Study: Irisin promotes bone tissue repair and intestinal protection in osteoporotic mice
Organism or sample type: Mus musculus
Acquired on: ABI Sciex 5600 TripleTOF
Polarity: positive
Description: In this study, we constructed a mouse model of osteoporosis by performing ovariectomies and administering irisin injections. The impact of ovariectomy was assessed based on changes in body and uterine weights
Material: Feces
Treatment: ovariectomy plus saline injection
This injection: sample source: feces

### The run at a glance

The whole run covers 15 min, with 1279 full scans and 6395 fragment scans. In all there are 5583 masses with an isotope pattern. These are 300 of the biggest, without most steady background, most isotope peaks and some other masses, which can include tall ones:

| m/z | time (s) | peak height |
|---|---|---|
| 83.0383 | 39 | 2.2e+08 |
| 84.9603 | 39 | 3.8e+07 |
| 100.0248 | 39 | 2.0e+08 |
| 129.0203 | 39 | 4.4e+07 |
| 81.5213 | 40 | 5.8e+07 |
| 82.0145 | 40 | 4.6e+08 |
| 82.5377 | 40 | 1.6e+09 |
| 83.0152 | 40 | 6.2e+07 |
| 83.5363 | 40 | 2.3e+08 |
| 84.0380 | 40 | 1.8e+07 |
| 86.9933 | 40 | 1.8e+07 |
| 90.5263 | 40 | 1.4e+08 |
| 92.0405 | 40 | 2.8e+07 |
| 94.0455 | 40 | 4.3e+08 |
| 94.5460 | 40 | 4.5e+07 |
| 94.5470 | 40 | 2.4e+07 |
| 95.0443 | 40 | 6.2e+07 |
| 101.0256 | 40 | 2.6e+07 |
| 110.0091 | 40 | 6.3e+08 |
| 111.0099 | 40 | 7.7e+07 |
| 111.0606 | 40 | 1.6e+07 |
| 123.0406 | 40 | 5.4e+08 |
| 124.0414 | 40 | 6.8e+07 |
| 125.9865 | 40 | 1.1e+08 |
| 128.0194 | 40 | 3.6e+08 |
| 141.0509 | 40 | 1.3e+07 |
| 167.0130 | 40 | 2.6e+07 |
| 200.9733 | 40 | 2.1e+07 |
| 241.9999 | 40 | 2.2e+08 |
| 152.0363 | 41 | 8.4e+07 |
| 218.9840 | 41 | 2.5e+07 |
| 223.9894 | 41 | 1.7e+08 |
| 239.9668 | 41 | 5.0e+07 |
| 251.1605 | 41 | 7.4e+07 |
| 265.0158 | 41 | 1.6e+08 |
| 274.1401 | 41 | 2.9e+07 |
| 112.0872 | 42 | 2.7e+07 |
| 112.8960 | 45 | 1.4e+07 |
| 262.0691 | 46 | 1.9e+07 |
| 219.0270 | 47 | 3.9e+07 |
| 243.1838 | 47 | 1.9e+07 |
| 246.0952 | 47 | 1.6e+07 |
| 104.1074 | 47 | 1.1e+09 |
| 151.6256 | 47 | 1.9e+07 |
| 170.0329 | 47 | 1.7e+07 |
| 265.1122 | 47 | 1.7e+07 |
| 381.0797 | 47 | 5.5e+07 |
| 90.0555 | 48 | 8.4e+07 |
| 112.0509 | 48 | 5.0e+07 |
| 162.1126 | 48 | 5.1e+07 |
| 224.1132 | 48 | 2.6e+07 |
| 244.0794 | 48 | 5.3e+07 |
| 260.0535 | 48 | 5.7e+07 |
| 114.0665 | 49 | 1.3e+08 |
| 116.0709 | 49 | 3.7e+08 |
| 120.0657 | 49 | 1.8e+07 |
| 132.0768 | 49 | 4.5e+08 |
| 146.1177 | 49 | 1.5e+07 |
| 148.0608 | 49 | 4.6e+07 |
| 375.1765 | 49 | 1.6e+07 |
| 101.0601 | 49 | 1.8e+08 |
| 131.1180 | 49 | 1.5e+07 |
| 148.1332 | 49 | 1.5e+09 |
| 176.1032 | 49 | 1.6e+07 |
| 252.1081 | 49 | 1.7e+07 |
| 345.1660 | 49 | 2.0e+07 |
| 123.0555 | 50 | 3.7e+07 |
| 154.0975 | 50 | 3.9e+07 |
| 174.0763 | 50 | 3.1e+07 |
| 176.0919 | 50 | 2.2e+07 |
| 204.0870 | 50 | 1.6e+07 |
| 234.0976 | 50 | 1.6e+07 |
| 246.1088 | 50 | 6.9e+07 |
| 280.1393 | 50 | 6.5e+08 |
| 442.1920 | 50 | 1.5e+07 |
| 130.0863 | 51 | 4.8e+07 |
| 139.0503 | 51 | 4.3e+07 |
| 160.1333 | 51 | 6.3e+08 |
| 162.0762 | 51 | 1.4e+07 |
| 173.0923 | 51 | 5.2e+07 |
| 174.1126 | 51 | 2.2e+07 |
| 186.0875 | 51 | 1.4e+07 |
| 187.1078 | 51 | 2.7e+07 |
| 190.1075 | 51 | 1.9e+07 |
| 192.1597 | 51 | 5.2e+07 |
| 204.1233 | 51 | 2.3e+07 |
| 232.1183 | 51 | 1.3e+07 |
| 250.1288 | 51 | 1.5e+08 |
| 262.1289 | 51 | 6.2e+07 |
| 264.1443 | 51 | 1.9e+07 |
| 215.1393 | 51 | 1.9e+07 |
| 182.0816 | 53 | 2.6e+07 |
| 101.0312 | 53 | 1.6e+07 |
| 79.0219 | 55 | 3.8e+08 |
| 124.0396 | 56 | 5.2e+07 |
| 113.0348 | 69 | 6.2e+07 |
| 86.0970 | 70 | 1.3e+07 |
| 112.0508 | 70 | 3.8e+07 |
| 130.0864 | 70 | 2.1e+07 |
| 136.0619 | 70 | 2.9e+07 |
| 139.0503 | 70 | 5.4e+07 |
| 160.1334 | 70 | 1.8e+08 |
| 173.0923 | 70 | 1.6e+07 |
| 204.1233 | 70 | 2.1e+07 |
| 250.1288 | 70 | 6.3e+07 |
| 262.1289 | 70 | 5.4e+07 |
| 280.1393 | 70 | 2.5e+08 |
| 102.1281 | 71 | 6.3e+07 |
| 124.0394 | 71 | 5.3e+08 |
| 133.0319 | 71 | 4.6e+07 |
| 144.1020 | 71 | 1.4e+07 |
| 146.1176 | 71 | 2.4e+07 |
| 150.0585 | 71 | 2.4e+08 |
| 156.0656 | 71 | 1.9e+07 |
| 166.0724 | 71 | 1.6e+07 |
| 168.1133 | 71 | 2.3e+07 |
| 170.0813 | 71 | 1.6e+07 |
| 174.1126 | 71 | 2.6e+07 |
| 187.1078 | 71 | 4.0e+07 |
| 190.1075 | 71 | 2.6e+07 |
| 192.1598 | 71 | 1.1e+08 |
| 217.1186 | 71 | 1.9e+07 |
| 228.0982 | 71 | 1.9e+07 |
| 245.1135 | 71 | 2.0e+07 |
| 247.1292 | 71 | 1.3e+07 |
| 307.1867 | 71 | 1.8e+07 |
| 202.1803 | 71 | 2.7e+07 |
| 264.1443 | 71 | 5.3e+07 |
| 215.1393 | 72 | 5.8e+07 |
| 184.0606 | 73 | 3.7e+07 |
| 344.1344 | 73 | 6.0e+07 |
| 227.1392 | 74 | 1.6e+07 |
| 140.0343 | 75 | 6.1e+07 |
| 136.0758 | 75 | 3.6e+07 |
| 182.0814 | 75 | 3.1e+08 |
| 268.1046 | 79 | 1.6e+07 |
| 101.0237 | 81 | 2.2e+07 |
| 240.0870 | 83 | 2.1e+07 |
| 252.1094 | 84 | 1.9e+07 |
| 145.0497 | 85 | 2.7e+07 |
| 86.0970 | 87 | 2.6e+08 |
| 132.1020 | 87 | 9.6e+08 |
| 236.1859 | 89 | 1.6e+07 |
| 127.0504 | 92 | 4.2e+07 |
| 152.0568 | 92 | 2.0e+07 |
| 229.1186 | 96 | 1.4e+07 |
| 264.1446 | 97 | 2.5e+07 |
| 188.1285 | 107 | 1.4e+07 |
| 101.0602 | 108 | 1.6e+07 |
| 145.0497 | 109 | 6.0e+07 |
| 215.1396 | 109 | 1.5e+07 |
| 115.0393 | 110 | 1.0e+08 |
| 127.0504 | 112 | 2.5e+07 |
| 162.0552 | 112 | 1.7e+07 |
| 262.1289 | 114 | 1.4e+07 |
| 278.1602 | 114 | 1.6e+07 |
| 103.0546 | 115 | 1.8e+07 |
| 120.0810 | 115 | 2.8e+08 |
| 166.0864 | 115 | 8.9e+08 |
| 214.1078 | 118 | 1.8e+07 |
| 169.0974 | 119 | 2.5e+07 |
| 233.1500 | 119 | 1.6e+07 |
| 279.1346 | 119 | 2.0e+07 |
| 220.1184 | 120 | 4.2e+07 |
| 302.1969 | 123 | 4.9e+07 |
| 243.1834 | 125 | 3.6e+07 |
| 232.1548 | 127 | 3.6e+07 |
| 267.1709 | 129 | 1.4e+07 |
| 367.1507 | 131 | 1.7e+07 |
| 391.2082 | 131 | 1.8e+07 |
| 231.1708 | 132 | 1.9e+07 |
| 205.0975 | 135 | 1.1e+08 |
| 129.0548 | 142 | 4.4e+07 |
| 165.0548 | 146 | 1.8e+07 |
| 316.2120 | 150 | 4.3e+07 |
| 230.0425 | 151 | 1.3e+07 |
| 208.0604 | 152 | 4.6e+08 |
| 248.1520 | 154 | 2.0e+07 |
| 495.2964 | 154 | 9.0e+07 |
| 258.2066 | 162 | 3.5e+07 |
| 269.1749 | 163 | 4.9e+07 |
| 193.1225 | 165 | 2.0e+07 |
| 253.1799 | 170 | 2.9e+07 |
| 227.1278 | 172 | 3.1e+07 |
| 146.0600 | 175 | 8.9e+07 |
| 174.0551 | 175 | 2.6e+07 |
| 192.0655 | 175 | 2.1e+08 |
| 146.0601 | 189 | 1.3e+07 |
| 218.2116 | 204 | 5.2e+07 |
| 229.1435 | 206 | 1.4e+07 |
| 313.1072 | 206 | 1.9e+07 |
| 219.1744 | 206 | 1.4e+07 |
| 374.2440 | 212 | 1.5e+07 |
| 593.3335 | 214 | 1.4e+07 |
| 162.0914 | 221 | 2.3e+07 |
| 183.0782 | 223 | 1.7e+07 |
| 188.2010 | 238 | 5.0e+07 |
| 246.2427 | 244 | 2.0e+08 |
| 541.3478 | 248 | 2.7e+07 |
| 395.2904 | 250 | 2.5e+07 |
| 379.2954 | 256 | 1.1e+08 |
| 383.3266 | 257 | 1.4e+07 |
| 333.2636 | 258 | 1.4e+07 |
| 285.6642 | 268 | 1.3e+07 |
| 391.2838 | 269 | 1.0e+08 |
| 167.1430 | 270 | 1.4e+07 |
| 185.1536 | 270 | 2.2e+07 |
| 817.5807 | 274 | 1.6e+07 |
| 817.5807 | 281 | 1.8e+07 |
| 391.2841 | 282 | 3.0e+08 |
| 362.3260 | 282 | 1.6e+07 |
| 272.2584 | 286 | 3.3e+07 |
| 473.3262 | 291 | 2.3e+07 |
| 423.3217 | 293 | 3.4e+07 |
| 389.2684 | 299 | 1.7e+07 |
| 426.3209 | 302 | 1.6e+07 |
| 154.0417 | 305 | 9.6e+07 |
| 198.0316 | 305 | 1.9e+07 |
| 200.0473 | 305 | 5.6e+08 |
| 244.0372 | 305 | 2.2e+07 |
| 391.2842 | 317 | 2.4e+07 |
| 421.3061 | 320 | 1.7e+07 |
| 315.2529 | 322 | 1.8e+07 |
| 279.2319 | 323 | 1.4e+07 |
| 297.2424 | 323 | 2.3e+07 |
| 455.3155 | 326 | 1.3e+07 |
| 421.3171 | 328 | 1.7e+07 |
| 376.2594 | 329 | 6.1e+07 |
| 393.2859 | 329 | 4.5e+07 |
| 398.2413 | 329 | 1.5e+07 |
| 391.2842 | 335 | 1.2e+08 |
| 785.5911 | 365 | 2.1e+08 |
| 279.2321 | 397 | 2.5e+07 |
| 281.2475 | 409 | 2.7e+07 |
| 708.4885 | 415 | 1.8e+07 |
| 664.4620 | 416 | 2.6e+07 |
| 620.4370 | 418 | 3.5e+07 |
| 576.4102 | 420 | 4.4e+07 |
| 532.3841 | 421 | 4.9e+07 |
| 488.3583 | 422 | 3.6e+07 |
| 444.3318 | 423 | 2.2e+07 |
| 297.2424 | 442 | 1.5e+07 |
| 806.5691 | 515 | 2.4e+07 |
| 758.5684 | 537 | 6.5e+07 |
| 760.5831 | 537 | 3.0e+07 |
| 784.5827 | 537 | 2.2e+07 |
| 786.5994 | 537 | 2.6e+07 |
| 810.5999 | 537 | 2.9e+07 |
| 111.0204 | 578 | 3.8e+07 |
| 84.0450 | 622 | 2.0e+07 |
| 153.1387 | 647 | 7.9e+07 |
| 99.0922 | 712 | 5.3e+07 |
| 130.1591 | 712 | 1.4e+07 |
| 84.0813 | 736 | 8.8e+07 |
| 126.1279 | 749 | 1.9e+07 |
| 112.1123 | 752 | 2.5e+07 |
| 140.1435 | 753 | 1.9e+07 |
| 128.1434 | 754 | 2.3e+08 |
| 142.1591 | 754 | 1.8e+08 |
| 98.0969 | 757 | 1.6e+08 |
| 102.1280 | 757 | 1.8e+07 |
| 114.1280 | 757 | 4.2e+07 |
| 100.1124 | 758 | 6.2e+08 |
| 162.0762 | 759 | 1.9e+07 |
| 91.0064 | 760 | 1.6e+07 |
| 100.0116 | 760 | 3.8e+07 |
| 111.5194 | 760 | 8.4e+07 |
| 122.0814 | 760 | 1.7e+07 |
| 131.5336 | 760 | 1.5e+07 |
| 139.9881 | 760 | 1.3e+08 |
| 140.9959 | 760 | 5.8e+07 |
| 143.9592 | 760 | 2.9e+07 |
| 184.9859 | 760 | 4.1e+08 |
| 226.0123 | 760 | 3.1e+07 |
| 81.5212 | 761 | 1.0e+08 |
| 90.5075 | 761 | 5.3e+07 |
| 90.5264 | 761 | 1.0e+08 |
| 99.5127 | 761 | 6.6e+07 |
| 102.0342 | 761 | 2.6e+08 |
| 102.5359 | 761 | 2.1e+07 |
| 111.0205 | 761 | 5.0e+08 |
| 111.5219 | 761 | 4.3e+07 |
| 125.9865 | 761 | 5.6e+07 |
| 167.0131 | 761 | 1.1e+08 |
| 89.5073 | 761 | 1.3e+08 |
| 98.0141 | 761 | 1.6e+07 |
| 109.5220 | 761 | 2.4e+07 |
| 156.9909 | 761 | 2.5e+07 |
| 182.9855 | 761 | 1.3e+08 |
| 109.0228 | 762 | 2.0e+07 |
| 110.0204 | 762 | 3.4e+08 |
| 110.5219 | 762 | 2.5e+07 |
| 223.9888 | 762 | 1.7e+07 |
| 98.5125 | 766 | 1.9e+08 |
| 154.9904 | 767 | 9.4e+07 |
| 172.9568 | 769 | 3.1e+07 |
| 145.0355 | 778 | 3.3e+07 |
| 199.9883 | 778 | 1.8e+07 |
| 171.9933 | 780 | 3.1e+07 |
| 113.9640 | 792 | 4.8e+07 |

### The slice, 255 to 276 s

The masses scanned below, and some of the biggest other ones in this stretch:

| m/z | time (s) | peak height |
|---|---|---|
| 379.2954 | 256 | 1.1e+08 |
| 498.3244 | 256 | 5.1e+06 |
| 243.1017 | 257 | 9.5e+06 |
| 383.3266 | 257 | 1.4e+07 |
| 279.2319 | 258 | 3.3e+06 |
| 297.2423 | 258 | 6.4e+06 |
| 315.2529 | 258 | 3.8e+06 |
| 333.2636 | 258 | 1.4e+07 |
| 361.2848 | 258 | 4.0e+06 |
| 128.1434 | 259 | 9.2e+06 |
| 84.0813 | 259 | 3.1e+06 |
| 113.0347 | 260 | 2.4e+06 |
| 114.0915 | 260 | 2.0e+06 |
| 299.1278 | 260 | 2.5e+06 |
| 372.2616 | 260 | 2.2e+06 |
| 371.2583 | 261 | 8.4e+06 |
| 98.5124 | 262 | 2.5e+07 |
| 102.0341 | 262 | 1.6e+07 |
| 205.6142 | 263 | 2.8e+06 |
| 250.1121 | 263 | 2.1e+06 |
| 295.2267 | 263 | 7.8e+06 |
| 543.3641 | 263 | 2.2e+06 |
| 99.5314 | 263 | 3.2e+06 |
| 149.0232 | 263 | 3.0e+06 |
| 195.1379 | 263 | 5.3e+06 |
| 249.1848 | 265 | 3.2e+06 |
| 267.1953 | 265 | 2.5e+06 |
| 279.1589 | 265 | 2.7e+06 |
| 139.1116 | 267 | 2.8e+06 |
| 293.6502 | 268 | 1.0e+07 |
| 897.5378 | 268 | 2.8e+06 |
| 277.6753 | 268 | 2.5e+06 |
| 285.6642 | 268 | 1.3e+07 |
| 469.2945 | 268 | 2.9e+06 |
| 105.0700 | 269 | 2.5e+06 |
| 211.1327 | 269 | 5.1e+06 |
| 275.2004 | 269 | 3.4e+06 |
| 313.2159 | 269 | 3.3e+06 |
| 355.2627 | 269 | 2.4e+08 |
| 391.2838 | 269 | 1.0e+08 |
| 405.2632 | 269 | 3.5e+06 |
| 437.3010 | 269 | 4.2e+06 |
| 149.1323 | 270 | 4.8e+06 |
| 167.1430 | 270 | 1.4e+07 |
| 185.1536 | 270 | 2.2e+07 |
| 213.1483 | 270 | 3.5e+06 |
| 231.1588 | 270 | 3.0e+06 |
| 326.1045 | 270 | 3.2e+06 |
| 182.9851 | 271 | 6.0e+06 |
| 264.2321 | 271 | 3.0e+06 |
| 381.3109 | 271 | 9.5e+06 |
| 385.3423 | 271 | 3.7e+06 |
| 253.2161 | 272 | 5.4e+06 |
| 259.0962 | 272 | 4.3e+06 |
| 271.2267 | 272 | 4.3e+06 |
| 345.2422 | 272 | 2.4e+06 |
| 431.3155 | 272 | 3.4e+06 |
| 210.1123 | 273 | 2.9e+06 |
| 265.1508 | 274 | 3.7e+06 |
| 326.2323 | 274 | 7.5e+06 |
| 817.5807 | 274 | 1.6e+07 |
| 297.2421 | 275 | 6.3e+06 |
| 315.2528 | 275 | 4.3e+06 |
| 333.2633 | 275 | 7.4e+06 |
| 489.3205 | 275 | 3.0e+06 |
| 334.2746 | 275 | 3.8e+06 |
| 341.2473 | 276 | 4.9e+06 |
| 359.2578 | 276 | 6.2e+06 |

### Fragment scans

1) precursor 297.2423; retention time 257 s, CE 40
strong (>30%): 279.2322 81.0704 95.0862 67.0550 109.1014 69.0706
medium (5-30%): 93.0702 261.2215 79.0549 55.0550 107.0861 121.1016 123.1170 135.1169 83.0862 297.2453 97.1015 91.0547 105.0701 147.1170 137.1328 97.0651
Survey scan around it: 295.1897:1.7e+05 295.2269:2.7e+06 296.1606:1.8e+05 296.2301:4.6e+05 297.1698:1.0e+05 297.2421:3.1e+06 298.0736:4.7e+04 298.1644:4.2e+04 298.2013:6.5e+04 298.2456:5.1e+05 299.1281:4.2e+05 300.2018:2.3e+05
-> Ion formula C18H33O3+; adduct and structure open. Confidence 1.00.
Peaks: 297.2453 = C18H33O3+ precursor; 279.2322 = C18H31O2+; 261.2215 = C18H29O+; 147.1170 = C11H15+; 137.1328 = C10H17+; 135.1169 = C10H15+; 123.1170 = C9H15+; 121.1016 = C9H13+; 109.1014 = C8H13+; 107.0861 = C8H11+; 105.0701 = C8H9+; 97.1015 = C7H13+; 97.0651 = C6H9O+; 95.0862 = C7H11+; 93.0702 = C7H9+; 91.0547 = C7H7+; 83.0862 = C6H11+; 81.0704 = C6H9+; 79.0549 = C6H7+; 69.0706 = C5H9+; 67.0550 = C5H7+; 55.0550 = C4H7+

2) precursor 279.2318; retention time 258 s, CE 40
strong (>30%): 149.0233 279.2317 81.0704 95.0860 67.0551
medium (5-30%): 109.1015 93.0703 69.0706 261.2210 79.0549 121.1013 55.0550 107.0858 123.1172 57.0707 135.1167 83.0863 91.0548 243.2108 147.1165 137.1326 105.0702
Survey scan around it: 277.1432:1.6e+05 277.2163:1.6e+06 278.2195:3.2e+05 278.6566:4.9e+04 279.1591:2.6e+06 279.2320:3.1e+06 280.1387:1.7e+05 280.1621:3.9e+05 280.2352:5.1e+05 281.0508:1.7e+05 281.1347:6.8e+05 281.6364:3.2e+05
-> Ion formula C18H31O2+; adduct and structure open. Confidence 1.00. Likely class: Fatty Acyls.
Peaks: 279.2317 = C18H31O2+ precursor; 243.2108 = C18H27+; 147.1165 = C11H15+; 137.1326 = C10H17+; 135.1167 = C10H15+; 123.1172 = C9H15+; 121.1013 = C9H13+; 109.1015 = C8H13+; 107.0858 = C8H11+; 105.0702 = C8H9+; 95.0860 = C7H11+; 93.0703 = C7H9+; 91.0548 = C7H7+; 83.0863 = C6H11+; 81.0704 = C6H9+; 79.0549 = C6H7+; 69.0706 = C5H9+; 67.0551 = C5H7+; 57.0707 = C4H9+; 55.0550 = C4H7+

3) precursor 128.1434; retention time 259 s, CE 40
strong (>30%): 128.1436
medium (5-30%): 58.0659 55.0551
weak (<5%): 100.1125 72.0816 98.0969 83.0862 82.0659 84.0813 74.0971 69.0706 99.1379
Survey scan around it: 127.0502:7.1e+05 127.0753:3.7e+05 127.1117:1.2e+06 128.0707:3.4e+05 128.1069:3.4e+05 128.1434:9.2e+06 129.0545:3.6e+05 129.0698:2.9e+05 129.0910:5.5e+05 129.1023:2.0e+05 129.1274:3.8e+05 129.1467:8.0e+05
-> Ion formula C8H18N+; adduct and structure open. Confidence 1.00.
Peaks: 128.1436 = C8H18N+ precursor; 100.1125 = C6H14N+; 98.0969 = C6H12N+; 84.0813 = C5H10N+; 83.0862 = C6H11+; 74.0971 = C4H12N+; 72.0816 = C4H10N+; 69.0706 = C5H9+; 58.0659 = C3H8N+; 55.0551 = C4H7+

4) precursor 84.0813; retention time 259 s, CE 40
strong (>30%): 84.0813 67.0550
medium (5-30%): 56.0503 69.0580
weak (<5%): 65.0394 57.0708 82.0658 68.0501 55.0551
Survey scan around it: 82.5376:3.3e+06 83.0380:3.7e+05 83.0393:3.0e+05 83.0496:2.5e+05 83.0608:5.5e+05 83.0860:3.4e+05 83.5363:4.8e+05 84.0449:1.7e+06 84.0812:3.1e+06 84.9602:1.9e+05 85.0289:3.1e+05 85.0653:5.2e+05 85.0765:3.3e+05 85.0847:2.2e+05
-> Likely formula C5H9N ([M+H]+, ion C5H10N+). Confidence 0.83.
Peaks: 84.0813 = C5H10N+ precursor; 67.0550 = C5H7+; 57.0708 = C4H9+; 56.0503 = C3H6N+

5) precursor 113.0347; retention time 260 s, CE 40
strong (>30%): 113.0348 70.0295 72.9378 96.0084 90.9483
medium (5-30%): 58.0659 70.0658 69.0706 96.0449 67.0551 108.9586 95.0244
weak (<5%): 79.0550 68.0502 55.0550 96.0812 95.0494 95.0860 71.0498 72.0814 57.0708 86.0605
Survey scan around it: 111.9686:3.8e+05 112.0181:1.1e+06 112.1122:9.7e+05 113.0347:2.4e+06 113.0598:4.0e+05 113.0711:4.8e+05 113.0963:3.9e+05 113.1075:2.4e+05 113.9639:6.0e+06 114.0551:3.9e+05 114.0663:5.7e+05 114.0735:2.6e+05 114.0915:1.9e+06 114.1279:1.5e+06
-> Likely formula C4H4N2O2 ([M+H]+, ion C4H5N2O2+).

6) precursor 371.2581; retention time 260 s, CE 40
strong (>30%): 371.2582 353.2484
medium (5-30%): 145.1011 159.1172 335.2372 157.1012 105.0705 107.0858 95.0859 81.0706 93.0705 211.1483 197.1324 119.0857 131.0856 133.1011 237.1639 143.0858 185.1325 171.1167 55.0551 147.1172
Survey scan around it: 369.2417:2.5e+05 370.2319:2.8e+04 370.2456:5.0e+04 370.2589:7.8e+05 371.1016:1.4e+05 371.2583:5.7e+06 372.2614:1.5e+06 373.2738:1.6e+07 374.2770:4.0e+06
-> Ion formula C24H35O3+; adduct and structure open. Confidence 1.00. Likely class: Steroids and steroid derivatives. May be an in-source fragment.
Peaks: 371.2582 = C24H35O3+ precursor; 353.2484 = C24H33O2+; 335.2372 = C24H31O+; 237.1639 = C18H21+; 211.1483 = C16H19+; 197.1324 = C15H17+; 185.1325 = C14H17+; 171.1167 = C13H15+; 159.1172 = C12H15+; 157.1012 = C12H13+; 147.1172 = C11H15+; 145.1011 = C11H13+; 143.0858 = C11H11+; 133.1011 = C10H13+; 131.0856 = C10H11+; 119.0857 = C9H11+; 107.0858 = C8H11+; 105.0705 = C8H9+; 95.0859 = C7H11+; 93.0705 = C7H9+; 81.0706 = C6H9+; 55.0551 = C4H7+

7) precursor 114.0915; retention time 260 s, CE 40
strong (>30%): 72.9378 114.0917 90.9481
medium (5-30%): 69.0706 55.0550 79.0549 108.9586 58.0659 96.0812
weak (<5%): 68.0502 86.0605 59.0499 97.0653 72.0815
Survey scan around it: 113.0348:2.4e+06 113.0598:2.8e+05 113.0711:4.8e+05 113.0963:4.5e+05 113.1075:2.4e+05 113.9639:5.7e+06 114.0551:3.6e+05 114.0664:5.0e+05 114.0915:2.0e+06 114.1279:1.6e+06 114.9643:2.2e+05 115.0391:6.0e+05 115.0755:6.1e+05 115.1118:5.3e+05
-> Tentative composition C6H12NO+. The spectrum may be mixed.

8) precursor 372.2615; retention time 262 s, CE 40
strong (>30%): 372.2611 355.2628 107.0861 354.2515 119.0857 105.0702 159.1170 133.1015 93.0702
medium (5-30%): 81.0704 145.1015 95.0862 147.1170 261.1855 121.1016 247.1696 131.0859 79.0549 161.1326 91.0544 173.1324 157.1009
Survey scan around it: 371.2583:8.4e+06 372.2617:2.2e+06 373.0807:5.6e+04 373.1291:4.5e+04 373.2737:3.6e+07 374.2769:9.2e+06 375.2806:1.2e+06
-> Ion formula C24H35O3+; adduct and structure open. What was isolated is the M+1 isotope of that ion. Confidence 0.97.

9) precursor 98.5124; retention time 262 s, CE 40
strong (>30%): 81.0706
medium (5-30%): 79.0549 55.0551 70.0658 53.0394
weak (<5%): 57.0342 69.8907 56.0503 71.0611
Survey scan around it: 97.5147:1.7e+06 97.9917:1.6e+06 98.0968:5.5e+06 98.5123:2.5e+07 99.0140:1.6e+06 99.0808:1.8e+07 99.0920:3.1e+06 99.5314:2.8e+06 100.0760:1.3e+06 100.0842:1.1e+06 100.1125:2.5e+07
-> Unknown. The spectrum may be mixed.

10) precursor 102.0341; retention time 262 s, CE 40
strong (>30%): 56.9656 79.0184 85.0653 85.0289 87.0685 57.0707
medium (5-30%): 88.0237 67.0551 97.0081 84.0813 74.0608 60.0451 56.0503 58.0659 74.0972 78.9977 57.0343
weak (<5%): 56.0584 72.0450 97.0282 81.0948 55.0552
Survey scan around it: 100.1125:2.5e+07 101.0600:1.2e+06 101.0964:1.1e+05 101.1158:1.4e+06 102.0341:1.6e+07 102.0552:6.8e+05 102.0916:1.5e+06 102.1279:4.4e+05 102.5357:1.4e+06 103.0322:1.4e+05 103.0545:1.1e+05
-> No confident match or formula.

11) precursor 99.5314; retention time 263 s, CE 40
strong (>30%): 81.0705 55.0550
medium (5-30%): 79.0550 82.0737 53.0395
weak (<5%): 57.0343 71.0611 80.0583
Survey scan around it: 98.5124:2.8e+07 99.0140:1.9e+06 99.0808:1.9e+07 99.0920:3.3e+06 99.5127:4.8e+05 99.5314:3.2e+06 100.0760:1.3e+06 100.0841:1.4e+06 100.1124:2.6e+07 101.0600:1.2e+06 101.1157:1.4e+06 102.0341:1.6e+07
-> No confident match or formula. The spectrum may be mixed.

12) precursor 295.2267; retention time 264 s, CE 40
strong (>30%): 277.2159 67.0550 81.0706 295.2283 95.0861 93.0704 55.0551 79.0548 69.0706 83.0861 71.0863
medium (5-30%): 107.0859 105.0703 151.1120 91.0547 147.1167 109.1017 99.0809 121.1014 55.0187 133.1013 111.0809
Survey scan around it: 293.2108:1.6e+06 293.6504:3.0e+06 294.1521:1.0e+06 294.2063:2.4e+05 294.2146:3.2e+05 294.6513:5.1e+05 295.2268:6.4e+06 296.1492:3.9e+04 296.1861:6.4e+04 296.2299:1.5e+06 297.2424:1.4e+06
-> Ion formula C18H31O3+; adduct and structure open. Confidence 1.00.
Peaks: 295.2283 = C18H31O3+ precursor; 151.1120 = C10H15O+; 147.1167 = C11H15+; 133.1013 = C10H13+; 121.1014 = C9H13+; 111.0809 = C7H11O+; 109.1017 = C8H13+; 107.0859 = C8H11+; 105.0703 = C8H9+; 99.0809 = C6H11O+; 95.0861 = C7H11+; 93.0704 = C7H9+; 91.0547 = C7H7+; 83.0861 = C6H11+; 81.0706 = C6H9+; 79.0548 = C6H7+; 71.0863 = C5H11+; 69.0706 = C5H9+; 67.0550 = C5H7+; 55.0551 = C4H7+; 55.0187 = C3H3O+

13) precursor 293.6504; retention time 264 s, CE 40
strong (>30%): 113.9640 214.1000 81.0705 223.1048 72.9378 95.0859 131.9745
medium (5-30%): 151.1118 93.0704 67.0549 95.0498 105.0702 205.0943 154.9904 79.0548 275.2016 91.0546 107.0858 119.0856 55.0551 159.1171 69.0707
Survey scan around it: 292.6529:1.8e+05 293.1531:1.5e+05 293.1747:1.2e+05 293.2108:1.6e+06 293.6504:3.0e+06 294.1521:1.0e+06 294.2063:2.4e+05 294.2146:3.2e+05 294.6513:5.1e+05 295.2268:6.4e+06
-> Likely multiply charged ion. Another ion of the same compound would help confirm this. Confidence 0.90. The spectrum may be mixed.

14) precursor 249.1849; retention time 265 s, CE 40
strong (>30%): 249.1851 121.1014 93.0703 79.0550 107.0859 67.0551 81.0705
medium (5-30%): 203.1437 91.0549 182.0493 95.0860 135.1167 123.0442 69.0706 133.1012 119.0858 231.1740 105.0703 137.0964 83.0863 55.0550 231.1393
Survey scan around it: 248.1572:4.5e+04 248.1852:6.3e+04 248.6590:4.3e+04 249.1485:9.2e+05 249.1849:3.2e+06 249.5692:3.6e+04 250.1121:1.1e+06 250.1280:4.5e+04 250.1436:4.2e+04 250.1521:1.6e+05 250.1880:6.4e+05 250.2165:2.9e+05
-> Ion formula C16H25O2+; adduct and structure open. Confidence 1.00.
Peaks: 249.1851 = C16H25O2+ precursor; 203.1437 = C14H19O+; 137.0964 = C9H13O+; 135.1167 = C10H15+; 133.1012 = C10H13+; 123.0442 = C7H7O2+; 121.1014 = C9H13+; 119.0858 = C9H11+; 107.0859 = C8H11+; 105.0703 = C8H9+; 95.0860 = C7H11+; 93.0703 = C7H9+; 91.0549 = C7H7+; 83.0863 = C6H11+; 81.0705 = C6H9+; 79.0550 = C6H7+; 69.0706 = C5H9+; 67.0551 = C5H7+; 55.0550 = C4H7+

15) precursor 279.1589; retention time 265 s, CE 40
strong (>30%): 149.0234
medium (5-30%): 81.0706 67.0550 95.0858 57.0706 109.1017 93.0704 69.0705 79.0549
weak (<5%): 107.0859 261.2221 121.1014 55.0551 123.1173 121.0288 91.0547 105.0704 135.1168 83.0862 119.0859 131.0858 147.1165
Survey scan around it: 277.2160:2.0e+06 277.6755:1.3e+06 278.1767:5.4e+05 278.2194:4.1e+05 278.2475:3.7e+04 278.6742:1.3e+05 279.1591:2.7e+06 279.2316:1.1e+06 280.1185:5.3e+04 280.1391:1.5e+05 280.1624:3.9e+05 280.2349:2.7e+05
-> [M+H]+ of C16H22O4; a weak lead is Dibutyl phthalate, CCCCOC(=O)c1ccccc1C(=O)OCCCC or something close to it. Confidence 0.66. Likely class: Benzene and substituted derivatives.
Peaks: 149.0234 = C8H5O3+; 123.1173 = C9H15+; 121.1014 = C9H13+; 109.1017 = C8H13+; 107.0859 = C8H11+; 95.0858 = C7H11+; 93.0704 = C7H9+; 81.0706 = C6H9+; 79.0549 = C6H7+; 69.0705 = C5H9+; 67.0550 = C5H7+; 57.0706 = C4H9+; 55.0551 = C4H7+

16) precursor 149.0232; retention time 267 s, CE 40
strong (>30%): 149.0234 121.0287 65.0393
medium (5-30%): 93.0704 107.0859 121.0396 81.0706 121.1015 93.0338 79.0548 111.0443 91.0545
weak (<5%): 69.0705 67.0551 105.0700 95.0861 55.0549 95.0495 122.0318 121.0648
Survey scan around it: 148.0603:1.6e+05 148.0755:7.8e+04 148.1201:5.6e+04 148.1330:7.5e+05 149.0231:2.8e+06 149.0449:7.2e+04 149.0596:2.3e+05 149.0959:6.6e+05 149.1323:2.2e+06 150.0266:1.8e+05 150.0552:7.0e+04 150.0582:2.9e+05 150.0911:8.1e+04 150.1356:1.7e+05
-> Ion formula C8H5O3+; adduct and structure open. May be an in-source fragment. The spectrum may be mixed.

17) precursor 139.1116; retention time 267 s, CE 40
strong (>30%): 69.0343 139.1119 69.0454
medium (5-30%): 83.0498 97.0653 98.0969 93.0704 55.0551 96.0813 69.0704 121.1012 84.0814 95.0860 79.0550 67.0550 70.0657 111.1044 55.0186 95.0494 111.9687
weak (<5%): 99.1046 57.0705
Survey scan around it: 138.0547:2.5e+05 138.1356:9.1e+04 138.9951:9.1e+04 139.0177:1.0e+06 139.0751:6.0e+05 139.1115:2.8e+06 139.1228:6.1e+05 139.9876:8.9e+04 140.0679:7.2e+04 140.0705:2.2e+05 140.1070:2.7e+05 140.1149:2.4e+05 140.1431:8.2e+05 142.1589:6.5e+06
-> Losses from the precursor: H2O to 121.1012, C3H6 to 97.0653, C2H6O to 93.0704, C4H8 to 83.0498. By mass alone: 121.1012 C9H13+, 98.0969 C6H12N+, 97.0653 C6H9O+, 96.0813 C6H10N+, 95.0860 C7H11+, 95.0494 C6H7O+, 93.0704 C7H9+, 84.0814 C5H10N+, 83.0498 C5H7O+, 79.0550 C6H7+, 70.0657 C4H8N+, 69.0704 C5H9+, 69.0454 C3H5N2+, 69.0343 C4H5O+, 67.0550 C5H7+, 55.0551 C4H7+, 55.0186 C3H3O+.

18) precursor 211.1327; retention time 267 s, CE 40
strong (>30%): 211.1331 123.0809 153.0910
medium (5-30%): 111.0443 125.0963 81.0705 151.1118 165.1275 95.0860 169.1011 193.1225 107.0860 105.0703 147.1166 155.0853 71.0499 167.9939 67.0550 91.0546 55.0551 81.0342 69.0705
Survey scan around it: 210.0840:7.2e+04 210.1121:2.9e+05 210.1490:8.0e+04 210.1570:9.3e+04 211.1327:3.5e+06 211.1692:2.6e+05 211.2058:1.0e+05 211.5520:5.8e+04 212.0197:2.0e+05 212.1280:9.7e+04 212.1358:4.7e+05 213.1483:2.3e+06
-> Ion formula C12H19O3+; adduct and structure open. Confidence 1.00.
Peaks: 211.1331 = C12H19O3+ precursor; 193.1225 = C12H17O2+; 165.1275 = C11H17O+; 153.0910 = C9H13O2+; 151.1118 = C10H15O+; 147.1166 = C11H15+; 125.0963 = C8H13O+; 123.0809 = C8H11O+; 111.0443 = C6H7O2+; 107.0860 = C8H11+; 105.0703 = C8H9+; 95.0860 = C7H11+; 91.0546 = C7H7+; 81.0705 = C6H9+; 81.0342 = C5H5O+; 71.0499 = C4H7O+; 69.0705 = C5H9+; 67.0550 = C5H7+; 55.0551 = C4H7+

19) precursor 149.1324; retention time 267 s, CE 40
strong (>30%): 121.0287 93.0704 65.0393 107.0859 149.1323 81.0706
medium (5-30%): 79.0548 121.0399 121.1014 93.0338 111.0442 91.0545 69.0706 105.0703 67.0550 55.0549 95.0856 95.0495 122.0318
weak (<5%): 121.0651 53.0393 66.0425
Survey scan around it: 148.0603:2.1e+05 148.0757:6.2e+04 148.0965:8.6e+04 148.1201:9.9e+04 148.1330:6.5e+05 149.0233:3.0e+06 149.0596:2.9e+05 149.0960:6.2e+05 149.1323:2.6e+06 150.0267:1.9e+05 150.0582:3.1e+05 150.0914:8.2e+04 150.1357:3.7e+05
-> Ion formula C11H17+; adduct and structure open. May be an in-source fragment. Confidence 1.00. The spectrum may be mixed.
Peaks: 149.1323 = C11H17+ precursor; 121.1014 = C9H13+; 107.0859 = C8H11+; 105.0703 = C8H9+; 95.0856 = C7H11+; 93.0704 = C7H9+; 91.0545 = C7H7+; 81.0706 = C6H9+; 79.0548 = C6H7+; 69.0706 = C5H9+; 67.0550 = C5H7+; 65.0393 = C5H5+; 55.0549 = C4H7+

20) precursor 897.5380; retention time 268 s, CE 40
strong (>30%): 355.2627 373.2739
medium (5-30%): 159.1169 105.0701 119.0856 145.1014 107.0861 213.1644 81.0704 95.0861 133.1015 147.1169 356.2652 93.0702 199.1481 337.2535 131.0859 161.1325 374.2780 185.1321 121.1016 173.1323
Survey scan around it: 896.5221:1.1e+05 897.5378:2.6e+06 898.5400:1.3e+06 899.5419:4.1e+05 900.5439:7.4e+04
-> By mass alone: 173.1323 C13H17+, 161.1325 C12H17+, 159.1169 C12H15+, 147.1169 C11H15+, 145.1014 C11H13+, 133.1015 C10H13+, 131.0859 C10H11+, 121.1016 C9H13+, 119.0856 C9H11+, 107.0861 C8H11+, 105.0701 C8H9+, 95.0861 C7H11+, 93.0702 C7H9+, 81.0704 C6H9+.

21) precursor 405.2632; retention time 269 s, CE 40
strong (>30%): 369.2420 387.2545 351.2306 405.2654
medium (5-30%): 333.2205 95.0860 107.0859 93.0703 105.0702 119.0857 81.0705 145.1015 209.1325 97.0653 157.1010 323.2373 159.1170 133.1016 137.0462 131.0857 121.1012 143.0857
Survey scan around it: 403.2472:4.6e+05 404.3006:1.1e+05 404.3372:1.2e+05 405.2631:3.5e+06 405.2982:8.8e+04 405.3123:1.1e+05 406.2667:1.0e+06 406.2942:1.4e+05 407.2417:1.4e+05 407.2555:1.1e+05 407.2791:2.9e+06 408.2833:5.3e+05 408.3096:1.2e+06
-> Likely formula C24H36O5 ([M+H]+, ion C24H37O5+). Confidence 0.83.
Peaks: 405.2654 = C24H37O5+ precursor; 387.2545 = C24H35O4+; 323.2373 = C23H31O+; 209.1325 = C16H17+; 159.1170 = C12H15+; 157.1010 = C12H13+; 145.1015 = C11H13+; 143.0857 = C11H11+; 133.1016 = C10H13+; 131.0857 = C10H11+; 121.1012 = C9H13+; 119.0857 = C9H11+; 107.0859 = C8H11+; 105.0702 = C8H9+; 97.0653 = C6H9O+; 95.0860 = C7H11+; 93.0703 = C7H9+; 81.0705 = C6H9+
Candidates for C24H36O5 [M+H]+, with the chance of each: 0.15 12alpha-hydroxy-3,7-diketocholanic acid, CC(CCC(=O)O)C1CCC2C3C(=O)CC4CC(=O)CCC4(C)C3CC(O)C12C; 0.09 3alpha,12alpha-Dihydroxy-6-oxo-5beta-chol-7-en-24-oic Acid, CC(CCC(=O)O)C1CCC2C3=CC(=O)C4CC(O)CCC4(C)C3CC(O)C21C; 0.04 6,7-diketolithocholic acid, CC(CCC(=O)O)C1CCC2C3C(=O)C(=O)C4CC(O)CCC4(C)C3CCC12C; 0.04 3alpha-Hydroxy-1,7-dioxo-5beta-cholan-24-oic Acid, CC(CCC(=O)O)C1CCC2C3C(=O)CC4CC(O)CC(=O)C4(C)C3CCC12C; 0.03 2beta,3beta-Dihydroxy-6-oxo-5alpha-chol-7-en-24-oic acid, CC(CCC(=O)O)C1CCC2C3=CC(=O)C4CC(O)C(O)CC4(C)C3CCC21C; 0.65 something else

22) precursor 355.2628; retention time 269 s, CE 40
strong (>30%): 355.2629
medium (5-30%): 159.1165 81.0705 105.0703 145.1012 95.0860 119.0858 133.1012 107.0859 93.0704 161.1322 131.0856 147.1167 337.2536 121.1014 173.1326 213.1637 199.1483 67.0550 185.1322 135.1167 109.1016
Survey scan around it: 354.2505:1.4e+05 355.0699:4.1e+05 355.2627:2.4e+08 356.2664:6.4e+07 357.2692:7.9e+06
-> Ion formula C24H35O2+; adduct and structure open. Confidence 1.00. Likely class: Steroids and steroid derivatives. May be an in-source fragment.
Peaks: 355.2629 = C24H35O2+ precursor; 337.2536 = C24H33O+; 213.1637 = C16H21+; 199.1483 = C15H19+; 185.1322 = C14H17+; 173.1326 = C13H17+; 161.1322 = C12H17+; 159.1165 = C12H15+; 147.1167 = C11H15+; 145.1012 = C11H13+; 135.1167 = C10H15+; 133.1012 = C10H13+; 131.0856 = C10H11+; 121.1014 = C9H13+; 119.0858 = C9H11+; 109.1016 = C8H13+; 107.0859 = C8H11+; 105.0703 = C8H9+; 95.0860 = C7H11+; 93.0704 = C7H9+; 81.0705 = C6H9+; 67.0550 = C5H7+

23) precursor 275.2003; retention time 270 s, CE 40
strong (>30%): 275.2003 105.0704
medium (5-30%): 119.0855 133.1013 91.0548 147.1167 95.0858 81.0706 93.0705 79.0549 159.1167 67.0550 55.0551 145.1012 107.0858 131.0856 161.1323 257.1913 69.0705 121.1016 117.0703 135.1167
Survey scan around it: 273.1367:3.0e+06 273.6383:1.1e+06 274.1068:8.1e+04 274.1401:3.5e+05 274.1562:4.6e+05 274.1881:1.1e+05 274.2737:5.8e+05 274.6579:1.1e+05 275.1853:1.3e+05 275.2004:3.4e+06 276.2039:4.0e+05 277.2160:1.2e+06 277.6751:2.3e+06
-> Ion formula C18H27O2+; adduct and structure open. Confidence 1.00. Likely class: Fatty Acyls.
Peaks: 275.2003 = C18H27O2+ precursor; 257.1913 = C18H25O+; 161.1323 = C12H17+; 159.1167 = C12H15+; 147.1167 = C11H15+; 145.1012 = C11H13+; 135.1167 = C10H15+; 133.1013 = C10H13+; 131.0856 = C10H11+; 121.1016 = C9H13+; 119.0855 = C9H11+; 117.0703 = C9H9+; 107.0858 = C8H11+; 105.0704 = C8H9+; 95.0858 = C7H11+; 93.0705 = C7H9+; 91.0548 = C7H7+; 81.0706 = C6H9+; 79.0549 = C6H7+; 69.0705 = C5H9+; 67.0550 = C5H7+; 55.0551 = C4H7+

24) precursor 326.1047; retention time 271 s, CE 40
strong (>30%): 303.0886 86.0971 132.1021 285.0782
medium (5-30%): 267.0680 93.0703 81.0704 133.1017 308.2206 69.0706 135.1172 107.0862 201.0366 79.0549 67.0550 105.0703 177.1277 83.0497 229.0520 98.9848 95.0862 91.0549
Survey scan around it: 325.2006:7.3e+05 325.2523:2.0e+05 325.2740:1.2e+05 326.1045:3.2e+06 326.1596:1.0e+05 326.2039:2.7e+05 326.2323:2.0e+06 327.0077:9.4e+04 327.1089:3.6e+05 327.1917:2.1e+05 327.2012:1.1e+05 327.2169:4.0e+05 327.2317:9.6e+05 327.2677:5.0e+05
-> By mass alone: 135.1172 C10H15+, 133.1017 C10H13+, 132.1021 C6H14NO2+, 107.0862 C8H11+, 105.0703 C8H9+, 95.0862 C7H11+, 93.0703 C7H9+, 91.0549 C7H7+, 86.0971 C5H12N+, 83.0497 C5H7O+, 81.0704 C6H9+, 79.0549 C6H7+, 69.0706 C5H9+, 67.0550 C5H7+. Possible markers: 86.0971 (leucine or isoleucine immonium).

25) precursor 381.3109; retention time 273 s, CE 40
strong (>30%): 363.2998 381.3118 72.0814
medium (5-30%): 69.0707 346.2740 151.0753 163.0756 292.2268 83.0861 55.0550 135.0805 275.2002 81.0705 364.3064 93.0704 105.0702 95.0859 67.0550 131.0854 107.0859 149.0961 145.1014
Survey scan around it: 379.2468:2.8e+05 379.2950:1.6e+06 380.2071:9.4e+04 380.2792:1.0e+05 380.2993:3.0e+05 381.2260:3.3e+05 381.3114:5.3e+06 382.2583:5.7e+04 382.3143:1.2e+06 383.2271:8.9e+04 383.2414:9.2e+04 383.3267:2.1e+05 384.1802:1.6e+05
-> Tentative composition C22H41N2O3+. Confidence 0.56.
Peaks: 381.3118 = C22H41N2O3+ precursor; 346.2740 = C22H36NO2+; 163.0756 = C10H11O2+; 151.0753 = C9H11O2+; 149.0961 = C10H13O+; 145.1014 = C11H13+; 135.0805 = C9H11O+; 131.0854 = C10H11+; 107.0859 = C8H11+; 105.0702 = C8H9+; 95.0859 = C7H11+; 93.0704 = C7H9+; 83.0861 = C6H11+; 81.0705 = C6H9+; 72.0814 = C4H10N+; 69.0707 = C5H9+; 67.0550 = C5H7+; 55.0550 = C4H7+

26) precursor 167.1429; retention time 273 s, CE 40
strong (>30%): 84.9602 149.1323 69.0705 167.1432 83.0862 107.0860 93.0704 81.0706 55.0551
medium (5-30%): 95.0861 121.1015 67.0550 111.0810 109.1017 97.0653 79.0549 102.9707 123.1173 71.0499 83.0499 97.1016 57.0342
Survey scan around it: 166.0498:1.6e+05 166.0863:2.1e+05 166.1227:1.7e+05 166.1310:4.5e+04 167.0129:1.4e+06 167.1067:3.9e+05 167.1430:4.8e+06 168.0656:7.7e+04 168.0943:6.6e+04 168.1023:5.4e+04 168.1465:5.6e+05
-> Ion formula C11H19O+; adduct and structure open. Confidence 1.00.
Peaks: 167.1432 = C11H19O+ precursor; 149.1323 = C11H17+; 123.1173 = C9H15+; 121.1015 = C9H13+; 111.0810 = C7H11O+; 109.1017 = C8H13+; 107.0860 = C8H11+; 97.1016 = C7H13+; 97.0653 = C6H9O+; 95.0861 = C7H11+; 93.0704 = C7H9+; 83.0862 = C6H11+; 83.0499 = C5H7O+; 81.0706 = C6H9+; 79.0549 = C6H7+; 71.0499 = C4H7O+; 69.0705 = C5H9+; 67.0550 = C5H7+; 57.0342 = C3H5O+; 55.0551 = C4H7+

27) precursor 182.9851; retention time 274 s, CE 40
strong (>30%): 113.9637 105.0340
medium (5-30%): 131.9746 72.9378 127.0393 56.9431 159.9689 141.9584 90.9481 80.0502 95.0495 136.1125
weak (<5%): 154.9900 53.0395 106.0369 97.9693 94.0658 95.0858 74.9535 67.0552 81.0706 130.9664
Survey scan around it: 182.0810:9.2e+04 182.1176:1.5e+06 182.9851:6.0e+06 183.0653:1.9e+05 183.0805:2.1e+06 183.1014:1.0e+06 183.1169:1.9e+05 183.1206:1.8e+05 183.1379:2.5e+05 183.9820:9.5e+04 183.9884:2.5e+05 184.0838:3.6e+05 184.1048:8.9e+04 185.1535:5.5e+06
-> Likely inorganic or metal-containing ion. Confidence 0.80.

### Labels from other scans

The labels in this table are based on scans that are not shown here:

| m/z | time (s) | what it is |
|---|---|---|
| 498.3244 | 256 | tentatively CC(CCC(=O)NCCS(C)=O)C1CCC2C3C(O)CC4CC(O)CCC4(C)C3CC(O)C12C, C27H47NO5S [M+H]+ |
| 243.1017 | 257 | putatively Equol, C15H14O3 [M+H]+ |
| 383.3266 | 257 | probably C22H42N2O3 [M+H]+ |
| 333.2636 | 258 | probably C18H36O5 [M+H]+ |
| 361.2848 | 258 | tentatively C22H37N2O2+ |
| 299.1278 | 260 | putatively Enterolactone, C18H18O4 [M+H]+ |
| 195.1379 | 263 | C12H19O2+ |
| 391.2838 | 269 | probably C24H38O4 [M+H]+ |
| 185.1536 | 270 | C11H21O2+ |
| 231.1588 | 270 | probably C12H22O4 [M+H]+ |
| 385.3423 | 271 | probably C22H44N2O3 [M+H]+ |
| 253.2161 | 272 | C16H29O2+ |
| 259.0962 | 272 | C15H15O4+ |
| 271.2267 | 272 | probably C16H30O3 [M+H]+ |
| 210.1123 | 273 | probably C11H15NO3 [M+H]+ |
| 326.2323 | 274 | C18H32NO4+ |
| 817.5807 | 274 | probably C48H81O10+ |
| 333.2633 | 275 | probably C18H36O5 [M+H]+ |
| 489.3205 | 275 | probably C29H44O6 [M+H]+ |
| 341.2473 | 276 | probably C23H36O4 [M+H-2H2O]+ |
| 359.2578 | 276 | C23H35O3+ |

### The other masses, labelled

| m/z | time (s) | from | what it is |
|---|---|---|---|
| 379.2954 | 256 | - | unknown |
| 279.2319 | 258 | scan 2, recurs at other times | C18H31O2+ (perhaps background, or a peak's tail) |
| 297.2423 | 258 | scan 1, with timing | probably [M+H-2H2O]+ of the molecule that gives 333.2636 (C18H36O5) |
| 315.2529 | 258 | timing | probably [M+H-H2O]+ of the molecule that gives 333.2636 (C18H36O5) |
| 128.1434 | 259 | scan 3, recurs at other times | C8H18N+ (perhaps background, or a peak's tail) |
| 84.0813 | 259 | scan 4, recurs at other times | probably C5H9N [M+H]+ (perhaps background, or a peak's tail) |
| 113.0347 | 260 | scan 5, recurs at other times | probably C4H4N2O2 [M+H]+ (perhaps background, or a peak's tail) |
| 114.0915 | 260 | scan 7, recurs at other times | tentatively C6H12NO+ (the spectrum may be mixed) (perhaps background, or a peak's tail) |
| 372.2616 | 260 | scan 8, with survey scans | probably an isotope peak of 371.2583 |
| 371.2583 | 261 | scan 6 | C24H35O3+ |
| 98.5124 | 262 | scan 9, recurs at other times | unknown (perhaps background, or a peak's tail) |
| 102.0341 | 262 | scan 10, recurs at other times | unknown (perhaps background, or a peak's tail) |
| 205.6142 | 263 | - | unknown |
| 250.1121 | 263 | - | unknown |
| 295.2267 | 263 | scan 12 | C18H31O3+ |
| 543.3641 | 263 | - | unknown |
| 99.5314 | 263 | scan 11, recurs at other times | unknown (perhaps background, or a peak's tail) |
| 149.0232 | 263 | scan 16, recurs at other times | probably C8H5O3+ (the spectrum may be mixed) (perhaps background, or a peak's tail) |
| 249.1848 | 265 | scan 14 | C16H25O2+ |
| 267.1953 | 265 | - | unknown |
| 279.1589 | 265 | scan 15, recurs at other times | tentatively Dibutyl phthalate or an isomer, C16H22O4 [M+H]+, usually a lab contaminant (perhaps background, or a peak's tail) |
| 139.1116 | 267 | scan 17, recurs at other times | unknown (perhaps background, or a peak's tail) |
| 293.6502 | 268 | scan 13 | probably a multiply charged ion |
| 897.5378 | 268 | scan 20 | unknown |
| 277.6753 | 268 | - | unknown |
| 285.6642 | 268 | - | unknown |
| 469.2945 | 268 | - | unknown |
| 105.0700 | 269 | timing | probably an in-source fragment of the molecule that gives 211.1327 (C12H19O3+) |
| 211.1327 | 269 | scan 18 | C12H19O3+ |
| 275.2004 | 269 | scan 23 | C18H27O2+ |
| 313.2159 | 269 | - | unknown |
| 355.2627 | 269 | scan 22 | C24H35O2+ |
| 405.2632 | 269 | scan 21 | probably C24H36O5 [M+H]+ |
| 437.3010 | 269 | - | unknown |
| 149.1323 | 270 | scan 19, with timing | probably [M+H-2H2O]+ of the molecule that gives 185.1536 (C11H20O2) |
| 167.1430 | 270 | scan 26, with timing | probably [M+H-H2O]+ of the molecule that gives 185.1536 (C11H20O2) |
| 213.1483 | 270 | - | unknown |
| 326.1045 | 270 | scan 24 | unknown |
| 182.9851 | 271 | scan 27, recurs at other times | probably an inorganic or metal-containing ion (perhaps background, or a peak's tail) |
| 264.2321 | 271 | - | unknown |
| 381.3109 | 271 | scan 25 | tentatively C22H41N2O3+ |
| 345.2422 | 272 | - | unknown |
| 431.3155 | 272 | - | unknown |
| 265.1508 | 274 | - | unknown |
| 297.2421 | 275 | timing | probably [M+H-2H2O]+ of the molecule that gives 333.2633 (C18H36O5) |
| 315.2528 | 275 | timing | probably [M+H-H2O]+ of the molecule that gives 333.2633 (C18H36O5) |
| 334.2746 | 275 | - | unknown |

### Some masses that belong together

- At 258 s, 3 masses probably come from one molecule, C18H36O5: 333.2636 [M+H]+, 315.2529 [M+H-H2O]+ and 297.2423 [M+H-2H2O]+.
- At 270 s, 3 masses probably come from one molecule, C11H20O2: 185.1536 [M+H]+, 167.1430 [M+H-H2O]+ and 149.1323 [M+H-2H2O]+.
- At 275 s, 3 masses probably come from one molecule, C18H36O5: 333.2633 [M+H]+, 315.2528 [M+H-H2O]+ and 297.2421 [M+H-2H2O]+.